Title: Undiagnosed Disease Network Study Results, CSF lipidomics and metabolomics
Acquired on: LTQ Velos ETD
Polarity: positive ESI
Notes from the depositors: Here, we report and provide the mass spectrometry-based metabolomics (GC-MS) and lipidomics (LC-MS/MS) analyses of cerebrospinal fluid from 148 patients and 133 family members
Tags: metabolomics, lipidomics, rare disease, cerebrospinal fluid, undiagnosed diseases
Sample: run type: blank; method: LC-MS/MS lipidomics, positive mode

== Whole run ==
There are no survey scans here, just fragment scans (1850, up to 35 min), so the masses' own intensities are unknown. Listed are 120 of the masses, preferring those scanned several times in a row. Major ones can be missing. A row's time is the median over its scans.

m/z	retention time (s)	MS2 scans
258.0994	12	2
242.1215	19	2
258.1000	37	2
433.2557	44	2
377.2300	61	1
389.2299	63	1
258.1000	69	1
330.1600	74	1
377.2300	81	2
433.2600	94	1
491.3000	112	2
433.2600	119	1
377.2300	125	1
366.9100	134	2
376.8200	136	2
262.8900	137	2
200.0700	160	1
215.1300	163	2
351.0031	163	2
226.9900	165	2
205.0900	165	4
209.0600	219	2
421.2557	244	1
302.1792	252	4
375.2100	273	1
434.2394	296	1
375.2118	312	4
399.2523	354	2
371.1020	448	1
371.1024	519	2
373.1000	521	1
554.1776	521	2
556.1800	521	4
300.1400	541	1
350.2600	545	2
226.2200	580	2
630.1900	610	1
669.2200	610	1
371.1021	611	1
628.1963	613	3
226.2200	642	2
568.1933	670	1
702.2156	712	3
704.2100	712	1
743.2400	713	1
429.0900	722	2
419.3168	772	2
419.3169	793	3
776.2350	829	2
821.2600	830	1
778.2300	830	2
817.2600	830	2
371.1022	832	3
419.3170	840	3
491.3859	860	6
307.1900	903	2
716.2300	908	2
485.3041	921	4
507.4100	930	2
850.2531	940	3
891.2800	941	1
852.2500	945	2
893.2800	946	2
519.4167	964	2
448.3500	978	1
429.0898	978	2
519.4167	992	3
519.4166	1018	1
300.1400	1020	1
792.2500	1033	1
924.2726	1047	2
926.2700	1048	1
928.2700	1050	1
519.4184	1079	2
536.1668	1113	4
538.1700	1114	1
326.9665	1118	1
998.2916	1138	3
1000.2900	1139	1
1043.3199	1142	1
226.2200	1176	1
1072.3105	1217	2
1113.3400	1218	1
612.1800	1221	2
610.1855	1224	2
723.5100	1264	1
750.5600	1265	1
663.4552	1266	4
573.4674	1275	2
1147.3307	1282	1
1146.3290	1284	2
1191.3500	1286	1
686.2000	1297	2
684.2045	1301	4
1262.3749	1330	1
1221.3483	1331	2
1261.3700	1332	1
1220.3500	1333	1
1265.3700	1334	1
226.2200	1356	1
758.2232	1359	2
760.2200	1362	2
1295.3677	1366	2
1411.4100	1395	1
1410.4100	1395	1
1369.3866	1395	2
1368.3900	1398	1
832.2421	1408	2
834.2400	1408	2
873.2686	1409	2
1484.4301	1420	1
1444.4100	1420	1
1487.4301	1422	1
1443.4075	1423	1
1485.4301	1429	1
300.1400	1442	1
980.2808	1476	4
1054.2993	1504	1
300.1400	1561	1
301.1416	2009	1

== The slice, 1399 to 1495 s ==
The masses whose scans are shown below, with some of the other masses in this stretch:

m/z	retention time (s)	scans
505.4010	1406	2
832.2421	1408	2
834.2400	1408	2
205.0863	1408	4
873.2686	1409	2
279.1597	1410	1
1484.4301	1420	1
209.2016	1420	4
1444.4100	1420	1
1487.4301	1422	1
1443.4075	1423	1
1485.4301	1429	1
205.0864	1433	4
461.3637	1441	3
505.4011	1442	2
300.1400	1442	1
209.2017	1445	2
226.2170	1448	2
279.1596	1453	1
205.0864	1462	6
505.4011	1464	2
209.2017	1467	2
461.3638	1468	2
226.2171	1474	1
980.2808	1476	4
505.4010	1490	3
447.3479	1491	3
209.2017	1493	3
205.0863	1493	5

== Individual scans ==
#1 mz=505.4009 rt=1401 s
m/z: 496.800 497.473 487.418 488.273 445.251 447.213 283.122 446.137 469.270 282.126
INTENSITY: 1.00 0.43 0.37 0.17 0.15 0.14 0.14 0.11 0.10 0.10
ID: Ion formula probably C30H53N2O4+. This scan alone may not settle the call. Much of the strong signal is not assigned to this ion.

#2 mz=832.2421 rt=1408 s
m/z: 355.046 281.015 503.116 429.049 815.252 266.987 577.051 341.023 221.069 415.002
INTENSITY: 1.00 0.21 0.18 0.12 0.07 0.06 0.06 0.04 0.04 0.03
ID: Likely siloxane background ion. This scan alone may not settle the call.

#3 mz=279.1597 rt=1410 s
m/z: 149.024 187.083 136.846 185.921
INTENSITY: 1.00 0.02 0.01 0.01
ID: Ion C16H23O4+, likely [M+H]+ of C16H22O4; structure open. Class: Benzene and substituted derivatives.
Peak formulas, by exact mass: 149.024 = C8H5O3+
Possible structures for C16H22O4 [M+H]+ (probability): Dibutyl phthalate, CCCCOC(=O)c1ccccc1C(=O)OCCCC: 0.26; Diisobutyl phthalate, CC(C)COC(=O)c1ccccc1C(=O)OCC(C)C: 0.06; Octyl hydrogen phthalate, CCCCCCCCOC(=O)c1ccccc1C(=O)O: 0.06; other: 0.62

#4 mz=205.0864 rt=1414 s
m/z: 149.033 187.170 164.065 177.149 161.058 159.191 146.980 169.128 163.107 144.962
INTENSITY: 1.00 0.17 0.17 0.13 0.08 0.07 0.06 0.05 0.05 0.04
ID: The ion is C12H13O3+. This scan alone may not settle the call. Much of the strong signal is not assigned to this ion.

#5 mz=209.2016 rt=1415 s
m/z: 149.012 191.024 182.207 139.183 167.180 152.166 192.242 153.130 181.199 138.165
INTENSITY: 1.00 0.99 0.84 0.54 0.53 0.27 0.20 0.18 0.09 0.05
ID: The ion is C13H25N2+. This scan alone may not settle the call. Much of the strong signal is not assigned to this ion.

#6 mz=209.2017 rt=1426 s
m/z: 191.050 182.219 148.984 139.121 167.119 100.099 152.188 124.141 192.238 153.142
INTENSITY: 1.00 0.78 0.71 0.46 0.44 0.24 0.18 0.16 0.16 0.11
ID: The ion is C13H25N2+. This scan alone may not settle the call. Much of the strong signal is not assigned to this ion.

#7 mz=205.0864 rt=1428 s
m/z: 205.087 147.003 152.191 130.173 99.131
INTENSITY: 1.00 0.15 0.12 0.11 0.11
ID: Ion formula probably C12H13O3+. This scan alone may not settle the call.

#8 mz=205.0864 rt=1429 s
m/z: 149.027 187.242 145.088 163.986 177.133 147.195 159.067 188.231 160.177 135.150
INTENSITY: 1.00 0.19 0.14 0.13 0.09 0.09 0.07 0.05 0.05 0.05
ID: Ion formula probably C12H13O3+. This scan alone may not settle the call. Much of the strong signal is not assigned to this ion.

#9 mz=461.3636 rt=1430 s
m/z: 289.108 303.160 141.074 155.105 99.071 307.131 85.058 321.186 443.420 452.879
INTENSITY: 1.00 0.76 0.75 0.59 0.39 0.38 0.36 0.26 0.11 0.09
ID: Ion formula probably C29H49O4+. This scan alone may not settle the call. Much of the strong signal is not assigned to this ion.

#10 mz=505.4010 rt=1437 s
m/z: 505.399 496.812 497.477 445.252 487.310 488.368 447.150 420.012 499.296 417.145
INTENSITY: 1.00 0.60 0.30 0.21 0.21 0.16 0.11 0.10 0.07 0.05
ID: Ion formula probably C30H53N2O4+. This scan alone may not settle the call.

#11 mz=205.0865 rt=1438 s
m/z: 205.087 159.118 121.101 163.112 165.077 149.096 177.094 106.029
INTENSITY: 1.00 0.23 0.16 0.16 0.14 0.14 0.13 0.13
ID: Ion formula probably C12H13O3+. This scan alone may not settle the call.

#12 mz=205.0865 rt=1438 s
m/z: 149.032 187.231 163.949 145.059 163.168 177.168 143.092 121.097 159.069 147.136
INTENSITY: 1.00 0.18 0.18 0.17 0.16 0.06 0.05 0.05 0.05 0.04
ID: Ion formula probably C12H13O3+. This scan alone may not settle the call. Much of the strong signal is not assigned to this ion.

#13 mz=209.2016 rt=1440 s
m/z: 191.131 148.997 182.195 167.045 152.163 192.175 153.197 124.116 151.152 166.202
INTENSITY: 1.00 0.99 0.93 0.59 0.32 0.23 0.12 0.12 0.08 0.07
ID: Ion formula probably C13H25N2+. This scan alone may not settle the call. Much of the strong signal is not assigned to this ion.

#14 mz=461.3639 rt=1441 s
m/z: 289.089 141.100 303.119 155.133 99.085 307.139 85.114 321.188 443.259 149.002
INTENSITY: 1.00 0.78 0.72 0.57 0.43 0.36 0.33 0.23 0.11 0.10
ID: Ion formula probably C29H49O4+. This scan alone may not settle the call. Much of the strong signal is not assigned to this ion.

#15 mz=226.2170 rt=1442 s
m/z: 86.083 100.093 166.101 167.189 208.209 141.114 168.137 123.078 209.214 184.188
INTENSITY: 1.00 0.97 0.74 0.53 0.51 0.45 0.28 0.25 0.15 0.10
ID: Ion formula probably C14H28NO+. This scan alone may not settle the call. Much of the strong signal is not assigned to this ion.

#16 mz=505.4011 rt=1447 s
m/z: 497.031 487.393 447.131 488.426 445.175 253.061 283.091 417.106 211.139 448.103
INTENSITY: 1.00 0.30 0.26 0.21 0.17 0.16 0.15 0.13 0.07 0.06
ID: Ion formula probably C30H53N2O4+. This scan alone may not settle the call.

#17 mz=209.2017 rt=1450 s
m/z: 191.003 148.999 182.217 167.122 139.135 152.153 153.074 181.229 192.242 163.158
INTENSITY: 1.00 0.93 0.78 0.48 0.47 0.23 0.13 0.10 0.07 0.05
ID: The ion is C13H25N2+. This scan alone may not settle the call. Much of the strong signal is not assigned to this ion.

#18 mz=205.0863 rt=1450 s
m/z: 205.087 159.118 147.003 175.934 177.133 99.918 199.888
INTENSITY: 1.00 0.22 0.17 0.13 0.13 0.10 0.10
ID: The ion is C12H13O3+. This scan alone may not settle the call.

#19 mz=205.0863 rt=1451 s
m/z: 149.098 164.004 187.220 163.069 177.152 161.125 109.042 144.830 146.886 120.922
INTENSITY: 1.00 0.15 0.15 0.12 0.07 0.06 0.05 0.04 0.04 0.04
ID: Ion formula probably C12H13O3+. This scan alone may not settle the call. Much of the strong signal is not assigned to this ion.

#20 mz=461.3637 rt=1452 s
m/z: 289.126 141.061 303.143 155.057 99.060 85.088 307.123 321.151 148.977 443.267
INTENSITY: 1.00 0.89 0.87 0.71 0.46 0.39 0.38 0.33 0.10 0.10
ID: Ion formula probably C29H49O4+. This scan alone may not settle the call. Much of the strong signal is not assigned to this ion.

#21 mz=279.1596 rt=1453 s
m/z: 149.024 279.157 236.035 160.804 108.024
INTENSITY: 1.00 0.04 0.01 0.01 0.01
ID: Ion C16H23O4+, likely [M+H]+ of C16H22O4; structure open.
Peak formulas, by exact mass: 149.024 = C8H5O3+; 279.157 = C16H23O4+ (precursor)
Possible structures for C16H22O4 [M+H]+ (probability): Octyl hydrogen phthalate, CCCCCCCCOC(=O)c1ccccc1C(=O)O: 0.25; Diisobutyl phthalate, CC(C)COC(=O)c1ccccc1C(=O)OCC(C)C: 0.06; Dibutyl phthalate, CCCCOC(=O)c1ccccc1C(=O)OCCCC: 0.05; other: 0.64

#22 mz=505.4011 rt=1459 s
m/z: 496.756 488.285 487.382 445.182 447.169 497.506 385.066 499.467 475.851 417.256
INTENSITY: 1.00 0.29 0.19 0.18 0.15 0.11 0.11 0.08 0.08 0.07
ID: Ion formula probably C30H53N2O4+. This scan alone may not settle the call. Much of the strong signal is not assigned to this ion.

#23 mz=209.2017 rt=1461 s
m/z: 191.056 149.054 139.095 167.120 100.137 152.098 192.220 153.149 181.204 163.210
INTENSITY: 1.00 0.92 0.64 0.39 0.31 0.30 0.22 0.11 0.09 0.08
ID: The ion is C13H25N2+. This scan alone may not settle the call. Much of the strong signal is not assigned to this ion.

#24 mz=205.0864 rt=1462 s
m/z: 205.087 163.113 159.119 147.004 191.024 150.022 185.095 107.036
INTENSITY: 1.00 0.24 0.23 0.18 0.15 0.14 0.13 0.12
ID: Ion formula probably C12H13O3+. This scan alone may not settle the call.

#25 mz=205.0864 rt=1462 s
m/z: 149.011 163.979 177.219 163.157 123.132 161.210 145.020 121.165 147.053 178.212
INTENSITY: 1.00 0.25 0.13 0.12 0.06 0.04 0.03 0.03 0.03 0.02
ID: Ion formula probably C12H13O3+. This scan alone may not settle the call. Much of the strong signal is not assigned to this ion.

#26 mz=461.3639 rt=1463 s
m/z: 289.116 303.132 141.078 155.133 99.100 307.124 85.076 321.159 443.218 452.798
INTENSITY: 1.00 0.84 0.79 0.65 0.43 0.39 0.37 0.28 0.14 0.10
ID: Ion formula probably C29H49O4+. This scan alone may not settle the call. Much of the strong signal is not assigned to this ion.

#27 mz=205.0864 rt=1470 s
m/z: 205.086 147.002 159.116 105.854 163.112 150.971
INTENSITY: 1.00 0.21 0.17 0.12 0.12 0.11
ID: Ion formula probably C12H13O3+. This scan alone may not settle the call.

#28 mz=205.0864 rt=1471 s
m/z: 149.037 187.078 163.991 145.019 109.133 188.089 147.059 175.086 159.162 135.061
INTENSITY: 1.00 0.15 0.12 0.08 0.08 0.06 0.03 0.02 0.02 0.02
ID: Ion formula probably C12H13O3+. This scan alone may not settle the call. Much of the strong signal is not assigned to this ion.

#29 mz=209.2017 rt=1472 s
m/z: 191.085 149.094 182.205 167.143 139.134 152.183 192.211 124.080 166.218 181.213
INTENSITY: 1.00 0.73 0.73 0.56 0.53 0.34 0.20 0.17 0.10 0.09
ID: The ion is C13H25N2+. This scan alone may not settle the call. Much of the strong signal is not assigned to this ion.

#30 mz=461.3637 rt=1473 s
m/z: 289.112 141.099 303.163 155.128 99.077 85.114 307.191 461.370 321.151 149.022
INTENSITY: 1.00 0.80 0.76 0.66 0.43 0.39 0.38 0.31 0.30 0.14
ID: Ion formula probably C29H49O4+. This scan alone may not settle the call. Much of the strong signal is not assigned to this ion.

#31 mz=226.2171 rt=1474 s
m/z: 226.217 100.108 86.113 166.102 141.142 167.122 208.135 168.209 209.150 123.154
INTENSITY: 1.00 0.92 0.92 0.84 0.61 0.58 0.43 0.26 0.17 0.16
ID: Ion formula probably C14H28NO+. This scan alone may not settle the call. Much of the strong signal is not assigned to this ion.

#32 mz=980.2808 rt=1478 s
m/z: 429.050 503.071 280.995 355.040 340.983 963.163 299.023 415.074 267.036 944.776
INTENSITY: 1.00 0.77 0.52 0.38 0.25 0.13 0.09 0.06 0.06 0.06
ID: Likely siloxane background ion. This scan alone may not settle the call.

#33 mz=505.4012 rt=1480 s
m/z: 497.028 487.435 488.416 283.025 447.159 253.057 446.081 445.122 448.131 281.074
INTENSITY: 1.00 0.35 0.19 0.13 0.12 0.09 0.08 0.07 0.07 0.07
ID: Ion formula probably C30H53N2O4+. This scan alone may not settle the call. Much of the strong signal is not assigned to this ion.

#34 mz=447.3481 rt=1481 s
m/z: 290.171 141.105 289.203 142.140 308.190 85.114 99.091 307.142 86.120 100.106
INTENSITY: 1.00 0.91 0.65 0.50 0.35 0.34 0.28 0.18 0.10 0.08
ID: Ion formula probably C28H47O4+. This scan alone may not settle the call. Much of the strong signal is not assigned to this ion.

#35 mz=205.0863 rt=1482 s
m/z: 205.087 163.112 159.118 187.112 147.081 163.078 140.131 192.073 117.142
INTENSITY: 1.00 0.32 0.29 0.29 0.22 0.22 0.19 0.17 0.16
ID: Ion formula probably C12H13O3+. This scan alone may not settle the call.

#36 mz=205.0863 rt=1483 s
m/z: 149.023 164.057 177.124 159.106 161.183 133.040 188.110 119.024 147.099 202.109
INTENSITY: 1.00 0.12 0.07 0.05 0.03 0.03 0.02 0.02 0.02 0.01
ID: Ion formula probably C12H13O3+.
Peak formulas, by exact mass: 149.023 = C8H5O3+ (loss of C4H8)

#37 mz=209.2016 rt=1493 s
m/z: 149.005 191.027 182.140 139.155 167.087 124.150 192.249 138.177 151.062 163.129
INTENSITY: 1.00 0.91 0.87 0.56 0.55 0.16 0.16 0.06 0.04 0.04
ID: Ion formula probably C13H25N2+. This scan alone may not settle the call. Much of the strong signal is not assigned to this ion.

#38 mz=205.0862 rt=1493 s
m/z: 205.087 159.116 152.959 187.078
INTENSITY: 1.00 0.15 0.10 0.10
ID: Ion formula probably C12H13O3+. This scan alone may not settle the call.

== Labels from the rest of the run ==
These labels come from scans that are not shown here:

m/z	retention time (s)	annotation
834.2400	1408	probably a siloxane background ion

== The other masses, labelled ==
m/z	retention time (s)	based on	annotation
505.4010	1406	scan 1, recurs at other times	tentatively C30H53N2O4+ (the spectrum may be mixed) (perhaps background, or a peak's tail)
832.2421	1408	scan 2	probably a siloxane background ion
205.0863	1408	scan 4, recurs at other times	probably C12H13O3+ (the spectrum may be mixed) (perhaps background, or a peak's tail)
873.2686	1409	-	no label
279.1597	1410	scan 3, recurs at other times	probably C16H22O4 [M+H]+ (perhaps background, or a peak's tail)
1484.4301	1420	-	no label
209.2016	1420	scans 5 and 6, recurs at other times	probably C13H25N2+ (the spectrum may be mixed) (perhaps background, or a peak's tail)
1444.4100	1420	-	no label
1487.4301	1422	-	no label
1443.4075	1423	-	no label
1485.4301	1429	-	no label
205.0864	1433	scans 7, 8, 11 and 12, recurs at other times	tentatively C12H13O3+ (perhaps background, or a peak's tail)
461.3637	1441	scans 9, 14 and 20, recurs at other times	tentatively C29H49O4+ (the spectrum may be mixed) (perhaps background, or a peak's tail)
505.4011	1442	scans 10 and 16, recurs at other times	tentatively C30H53N2O4+ (perhaps background, or a peak's tail)
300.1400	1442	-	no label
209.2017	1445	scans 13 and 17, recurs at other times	tentatively C13H25N2+ (the spectrum may be mixed) (perhaps background, or a peak's tail)
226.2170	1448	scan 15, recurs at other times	tentatively C14H28NO+ (the spectrum may be mixed) (perhaps background, or a peak's tail)
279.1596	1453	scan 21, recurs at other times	probably C16H22O4 [M+H]+ (perhaps background, or a peak's tail)
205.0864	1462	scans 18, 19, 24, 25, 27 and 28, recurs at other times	probably C12H13O3+ (perhaps background, or a peak's tail)
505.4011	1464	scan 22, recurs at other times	tentatively C30H53N2O4+ (the spectrum may be mixed) (perhaps background, or a peak's tail)
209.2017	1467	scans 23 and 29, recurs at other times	probably C13H25N2+ (the spectrum may be mixed) (perhaps background, or a peak's tail)
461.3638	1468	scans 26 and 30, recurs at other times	tentatively C29H49O4+ (the spectrum may be mixed) (perhaps background, or a peak's tail)
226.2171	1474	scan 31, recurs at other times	tentatively C14H28NO+ (the spectrum may be mixed) (perhaps background, or a peak's tail)
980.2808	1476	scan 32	probably a siloxane background ion
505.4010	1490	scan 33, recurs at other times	tentatively C30H53N2O4+ (the spectrum may be mixed) (perhaps background, or a peak's tail)
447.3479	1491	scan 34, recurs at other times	tentatively C28H47O4+ (the spectrum may be mixed) (perhaps background, or a peak's tail)
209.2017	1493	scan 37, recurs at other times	tentatively C13H25N2+ (the spectrum may be mixed) (perhaps background, or a peak's tail)
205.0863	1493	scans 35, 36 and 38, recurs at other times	tentatively C12H13O3+ (perhaps background, or a peak's tail)